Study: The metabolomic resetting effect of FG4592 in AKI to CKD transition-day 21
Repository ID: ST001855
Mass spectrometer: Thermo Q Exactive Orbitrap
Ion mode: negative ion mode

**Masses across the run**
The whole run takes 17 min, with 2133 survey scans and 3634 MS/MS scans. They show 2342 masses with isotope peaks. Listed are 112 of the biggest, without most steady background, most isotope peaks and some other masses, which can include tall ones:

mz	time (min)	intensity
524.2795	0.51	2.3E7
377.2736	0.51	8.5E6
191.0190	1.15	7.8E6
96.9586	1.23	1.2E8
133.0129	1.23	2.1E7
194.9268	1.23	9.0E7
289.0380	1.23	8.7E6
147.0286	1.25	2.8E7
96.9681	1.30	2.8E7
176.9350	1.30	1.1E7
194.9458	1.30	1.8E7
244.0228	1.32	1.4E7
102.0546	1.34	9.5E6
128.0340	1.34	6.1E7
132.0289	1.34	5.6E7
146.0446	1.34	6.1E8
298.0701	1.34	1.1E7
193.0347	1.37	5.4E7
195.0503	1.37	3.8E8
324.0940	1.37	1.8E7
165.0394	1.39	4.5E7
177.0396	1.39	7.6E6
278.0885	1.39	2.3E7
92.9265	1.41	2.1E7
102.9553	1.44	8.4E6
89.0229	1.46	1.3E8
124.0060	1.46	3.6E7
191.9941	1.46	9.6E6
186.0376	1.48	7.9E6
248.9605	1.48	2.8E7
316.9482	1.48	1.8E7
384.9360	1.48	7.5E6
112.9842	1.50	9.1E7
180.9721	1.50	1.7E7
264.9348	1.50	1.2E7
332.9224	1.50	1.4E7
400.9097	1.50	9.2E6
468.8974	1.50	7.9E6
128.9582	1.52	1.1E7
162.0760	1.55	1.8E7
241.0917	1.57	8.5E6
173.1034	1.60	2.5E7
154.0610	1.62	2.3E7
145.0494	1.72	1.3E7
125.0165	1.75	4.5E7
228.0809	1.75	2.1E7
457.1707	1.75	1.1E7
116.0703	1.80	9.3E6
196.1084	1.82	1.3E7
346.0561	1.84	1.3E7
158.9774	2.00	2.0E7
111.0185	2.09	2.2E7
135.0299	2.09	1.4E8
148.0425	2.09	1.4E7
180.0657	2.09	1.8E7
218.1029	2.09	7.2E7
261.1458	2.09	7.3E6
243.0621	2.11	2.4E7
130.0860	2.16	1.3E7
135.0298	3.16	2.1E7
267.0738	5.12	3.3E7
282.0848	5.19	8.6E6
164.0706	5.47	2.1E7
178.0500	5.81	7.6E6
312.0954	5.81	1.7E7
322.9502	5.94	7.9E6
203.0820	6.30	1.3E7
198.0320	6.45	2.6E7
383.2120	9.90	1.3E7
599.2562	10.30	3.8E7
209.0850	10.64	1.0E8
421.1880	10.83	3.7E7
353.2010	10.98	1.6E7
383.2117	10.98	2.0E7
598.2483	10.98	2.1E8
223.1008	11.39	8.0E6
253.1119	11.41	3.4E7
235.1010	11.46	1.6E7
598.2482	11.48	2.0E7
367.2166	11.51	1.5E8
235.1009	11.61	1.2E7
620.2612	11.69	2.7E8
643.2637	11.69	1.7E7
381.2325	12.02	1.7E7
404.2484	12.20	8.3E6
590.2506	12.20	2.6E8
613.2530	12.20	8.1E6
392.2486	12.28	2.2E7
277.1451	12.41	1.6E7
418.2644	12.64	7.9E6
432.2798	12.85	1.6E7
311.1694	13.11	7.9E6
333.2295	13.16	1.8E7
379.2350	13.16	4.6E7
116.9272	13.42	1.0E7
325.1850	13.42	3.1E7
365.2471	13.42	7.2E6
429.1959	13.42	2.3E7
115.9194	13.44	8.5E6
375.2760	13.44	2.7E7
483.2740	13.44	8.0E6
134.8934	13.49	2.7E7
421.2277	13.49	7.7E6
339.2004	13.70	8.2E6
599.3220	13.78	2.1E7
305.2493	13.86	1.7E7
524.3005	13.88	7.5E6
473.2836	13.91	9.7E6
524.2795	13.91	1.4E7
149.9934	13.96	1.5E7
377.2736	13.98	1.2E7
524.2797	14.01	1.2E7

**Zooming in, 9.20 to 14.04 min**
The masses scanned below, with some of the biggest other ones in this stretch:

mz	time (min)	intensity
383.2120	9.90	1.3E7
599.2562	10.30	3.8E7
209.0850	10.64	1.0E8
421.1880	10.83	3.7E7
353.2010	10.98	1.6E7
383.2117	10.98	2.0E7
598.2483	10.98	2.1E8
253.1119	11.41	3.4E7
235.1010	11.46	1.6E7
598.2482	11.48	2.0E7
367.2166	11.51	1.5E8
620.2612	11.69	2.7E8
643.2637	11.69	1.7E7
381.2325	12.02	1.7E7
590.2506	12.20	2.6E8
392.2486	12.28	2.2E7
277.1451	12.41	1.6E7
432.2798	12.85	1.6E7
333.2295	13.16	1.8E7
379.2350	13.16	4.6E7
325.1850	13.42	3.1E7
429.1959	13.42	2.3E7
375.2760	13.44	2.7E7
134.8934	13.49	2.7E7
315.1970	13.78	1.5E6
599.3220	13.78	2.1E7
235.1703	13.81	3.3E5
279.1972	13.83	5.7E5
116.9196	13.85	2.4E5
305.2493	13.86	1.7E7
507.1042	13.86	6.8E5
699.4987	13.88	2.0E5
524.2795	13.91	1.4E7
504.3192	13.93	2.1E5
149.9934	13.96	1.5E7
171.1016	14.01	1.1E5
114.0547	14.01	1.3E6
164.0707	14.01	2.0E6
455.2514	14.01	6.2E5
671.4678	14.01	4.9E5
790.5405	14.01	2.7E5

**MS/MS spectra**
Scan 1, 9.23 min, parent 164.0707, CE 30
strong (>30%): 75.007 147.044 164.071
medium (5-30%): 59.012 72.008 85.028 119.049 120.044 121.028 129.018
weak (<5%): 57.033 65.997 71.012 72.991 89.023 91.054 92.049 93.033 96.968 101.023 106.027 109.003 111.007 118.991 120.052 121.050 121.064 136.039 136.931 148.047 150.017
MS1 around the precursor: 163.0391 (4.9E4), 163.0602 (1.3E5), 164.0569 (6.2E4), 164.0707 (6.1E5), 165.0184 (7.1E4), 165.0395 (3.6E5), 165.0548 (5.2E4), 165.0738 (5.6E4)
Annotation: Tentatively Phenylalanine, NC(Cc1ccccc1)C(=O)O (C9H11NO2, [M-H]-). Confidence 0.53. Class: Carboxylic acids and derivatives.
Candidates for C9H11NO2 [M-H]-, with the chance of each:
  Phenylalanine, NC(Cc1ccccc1)C(=O)O, p=0.53
  none of these, p=0.47

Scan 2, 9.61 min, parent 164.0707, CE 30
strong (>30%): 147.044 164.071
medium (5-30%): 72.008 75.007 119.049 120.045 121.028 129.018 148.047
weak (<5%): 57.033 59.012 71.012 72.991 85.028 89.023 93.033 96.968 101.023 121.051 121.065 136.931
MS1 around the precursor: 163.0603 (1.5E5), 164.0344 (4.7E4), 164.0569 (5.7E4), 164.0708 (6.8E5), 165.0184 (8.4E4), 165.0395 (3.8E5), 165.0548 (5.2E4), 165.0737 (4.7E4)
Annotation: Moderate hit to Phenylalanine, NC(Cc1ccccc1)C(=O)O; C9H11NO2 as [M-H]-. The formula is firmer than the structure. (Organic acids and derivatives > Carboxylic acids and derivatives)

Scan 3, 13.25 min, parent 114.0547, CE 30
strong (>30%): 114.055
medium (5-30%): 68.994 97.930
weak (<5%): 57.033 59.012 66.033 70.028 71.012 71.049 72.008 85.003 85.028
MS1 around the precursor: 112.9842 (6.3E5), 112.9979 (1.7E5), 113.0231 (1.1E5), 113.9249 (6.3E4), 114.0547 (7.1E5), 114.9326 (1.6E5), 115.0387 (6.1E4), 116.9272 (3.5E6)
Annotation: Composition C5H8NO2-; not identified further.

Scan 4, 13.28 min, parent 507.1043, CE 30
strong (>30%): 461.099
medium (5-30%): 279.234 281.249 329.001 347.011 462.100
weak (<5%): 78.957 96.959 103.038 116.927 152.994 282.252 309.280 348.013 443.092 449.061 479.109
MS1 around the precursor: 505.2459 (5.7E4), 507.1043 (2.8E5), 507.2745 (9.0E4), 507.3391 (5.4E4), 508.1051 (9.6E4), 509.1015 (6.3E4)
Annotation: Tentative formulas, best first: C23H24O11P-, score 0.28. Precursor loses CH2O2 to 461.099.

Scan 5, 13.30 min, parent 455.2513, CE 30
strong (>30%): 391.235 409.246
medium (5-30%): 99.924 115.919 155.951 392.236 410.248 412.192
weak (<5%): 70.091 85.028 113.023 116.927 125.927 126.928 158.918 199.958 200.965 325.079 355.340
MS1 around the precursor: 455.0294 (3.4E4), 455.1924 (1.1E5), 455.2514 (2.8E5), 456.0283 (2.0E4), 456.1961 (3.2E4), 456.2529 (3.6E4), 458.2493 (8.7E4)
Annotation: Precursor loses CH2O2 to 409.246, CH2O2 + H2O to 391.235.

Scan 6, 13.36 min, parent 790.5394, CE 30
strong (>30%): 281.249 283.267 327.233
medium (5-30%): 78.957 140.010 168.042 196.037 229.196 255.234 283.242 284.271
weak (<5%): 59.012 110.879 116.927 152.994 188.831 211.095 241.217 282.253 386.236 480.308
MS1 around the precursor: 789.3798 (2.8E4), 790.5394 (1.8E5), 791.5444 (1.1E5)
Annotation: Tentative composition C45H77NO8P-.

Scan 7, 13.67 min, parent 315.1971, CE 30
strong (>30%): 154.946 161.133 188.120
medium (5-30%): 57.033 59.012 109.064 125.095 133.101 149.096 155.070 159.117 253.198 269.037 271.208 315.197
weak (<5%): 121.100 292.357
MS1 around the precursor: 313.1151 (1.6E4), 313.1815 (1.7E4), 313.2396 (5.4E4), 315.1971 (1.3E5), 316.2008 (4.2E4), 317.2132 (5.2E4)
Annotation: Tentatively 15-deoxy-PGJ2, CCCCCC=CC=C1C(=O)C=CC1CC=CCCCC(=O)O (C20H28O3, [M-H]-). Confidence 0.67.
Candidates for C20H28O3 [M-H]-, with the chance of each:
  15-deoxy-PGJ2, CCCCCC=CC=C1C(=O)C=CC1CC=CCCCC(=O)O, p=0.67
  none of these, p=0.33

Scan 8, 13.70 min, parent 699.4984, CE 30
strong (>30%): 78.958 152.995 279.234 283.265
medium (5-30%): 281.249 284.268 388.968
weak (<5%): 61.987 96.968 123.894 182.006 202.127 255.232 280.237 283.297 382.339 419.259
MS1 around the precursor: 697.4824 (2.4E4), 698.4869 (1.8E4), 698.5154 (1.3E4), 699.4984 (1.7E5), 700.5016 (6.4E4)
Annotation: phosphatidic acid; PA 18:1_18:1; C39H73O8P; [M-H]-.

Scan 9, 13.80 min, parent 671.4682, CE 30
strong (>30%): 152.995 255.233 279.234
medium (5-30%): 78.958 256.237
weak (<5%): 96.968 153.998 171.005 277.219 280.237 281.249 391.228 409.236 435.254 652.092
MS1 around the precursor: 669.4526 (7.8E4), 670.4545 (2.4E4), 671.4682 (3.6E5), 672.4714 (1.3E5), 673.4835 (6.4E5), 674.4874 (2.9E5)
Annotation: Composition C37H68O8P-; not identified further.

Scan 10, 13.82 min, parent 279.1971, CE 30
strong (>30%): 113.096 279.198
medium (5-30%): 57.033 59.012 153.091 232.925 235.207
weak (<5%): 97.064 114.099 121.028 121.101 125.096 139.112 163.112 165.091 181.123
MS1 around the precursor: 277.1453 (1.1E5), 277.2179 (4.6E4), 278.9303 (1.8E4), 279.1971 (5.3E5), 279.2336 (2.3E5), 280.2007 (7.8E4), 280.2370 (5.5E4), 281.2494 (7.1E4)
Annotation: Level 3: related to FA 18:3;O, with -CH2 (-14.0157 Da). That gives C17H28O3 ([M-H]-). Likely change: one CH2 fewer (demethylated form or lower homolog). The formula is firmer than the structure.

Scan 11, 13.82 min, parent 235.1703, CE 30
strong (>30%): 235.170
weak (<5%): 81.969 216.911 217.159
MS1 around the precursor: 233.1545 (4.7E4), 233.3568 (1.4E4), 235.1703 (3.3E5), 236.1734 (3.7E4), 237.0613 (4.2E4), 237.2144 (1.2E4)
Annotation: Tentative composition C15H23O2-.

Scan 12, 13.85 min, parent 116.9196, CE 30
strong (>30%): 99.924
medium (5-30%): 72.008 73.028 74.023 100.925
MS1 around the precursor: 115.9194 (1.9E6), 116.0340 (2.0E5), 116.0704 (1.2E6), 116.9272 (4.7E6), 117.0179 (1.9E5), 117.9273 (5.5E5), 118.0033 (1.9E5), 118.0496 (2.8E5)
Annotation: Unassigned. The spectrum may be mixed.

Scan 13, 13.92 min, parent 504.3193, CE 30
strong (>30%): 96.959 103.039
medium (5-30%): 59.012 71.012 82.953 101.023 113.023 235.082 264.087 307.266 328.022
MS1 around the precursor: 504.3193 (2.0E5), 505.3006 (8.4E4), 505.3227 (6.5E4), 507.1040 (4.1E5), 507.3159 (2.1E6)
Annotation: Low-mass fragments fit 103.039 C4H7O3-, 71.012 C3H3O2-, 59.012 C2H3O2-.

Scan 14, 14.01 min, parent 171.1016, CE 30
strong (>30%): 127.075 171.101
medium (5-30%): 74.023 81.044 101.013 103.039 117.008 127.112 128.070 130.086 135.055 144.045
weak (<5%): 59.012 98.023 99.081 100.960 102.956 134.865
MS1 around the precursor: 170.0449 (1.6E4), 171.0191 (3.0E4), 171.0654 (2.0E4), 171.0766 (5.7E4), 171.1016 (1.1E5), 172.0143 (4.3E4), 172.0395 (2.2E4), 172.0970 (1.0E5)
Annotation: Tentative composition C9H15O3-. The spectrum may be mixed.

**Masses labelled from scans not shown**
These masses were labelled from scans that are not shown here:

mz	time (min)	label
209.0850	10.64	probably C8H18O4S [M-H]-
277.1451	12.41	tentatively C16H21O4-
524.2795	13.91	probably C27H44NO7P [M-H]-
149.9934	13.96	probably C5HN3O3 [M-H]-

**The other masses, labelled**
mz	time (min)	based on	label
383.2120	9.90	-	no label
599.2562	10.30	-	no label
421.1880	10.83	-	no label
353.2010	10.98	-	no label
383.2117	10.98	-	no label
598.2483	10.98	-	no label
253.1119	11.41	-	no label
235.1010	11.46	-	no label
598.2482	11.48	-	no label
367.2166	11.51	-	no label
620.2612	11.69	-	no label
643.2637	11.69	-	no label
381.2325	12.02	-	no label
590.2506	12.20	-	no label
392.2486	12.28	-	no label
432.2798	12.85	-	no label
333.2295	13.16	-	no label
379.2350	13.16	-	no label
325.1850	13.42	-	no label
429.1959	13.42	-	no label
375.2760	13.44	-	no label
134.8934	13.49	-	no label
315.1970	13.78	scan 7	tentatively 15-deoxy-PGJ2, C20H28O3 [M-H]-
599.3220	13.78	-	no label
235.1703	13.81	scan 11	tentatively C15H23O2-
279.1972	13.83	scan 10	probably C17H28O3 [M-H]-
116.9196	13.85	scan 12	no label
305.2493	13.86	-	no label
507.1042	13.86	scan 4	no label
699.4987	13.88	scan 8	PA 18:1_18:1, C39H73O8P [M-H]-
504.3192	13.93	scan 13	no label
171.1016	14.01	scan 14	tentatively C9H15O3- (the spectrum may be mixed)
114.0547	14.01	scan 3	probably C5H8NO2-
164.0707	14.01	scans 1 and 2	tentatively Phenylalanine, C9H11NO2 [M-H]-
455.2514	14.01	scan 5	no label
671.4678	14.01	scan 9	probably C37H68O8P-
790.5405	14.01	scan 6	tentatively C45H77NO8P-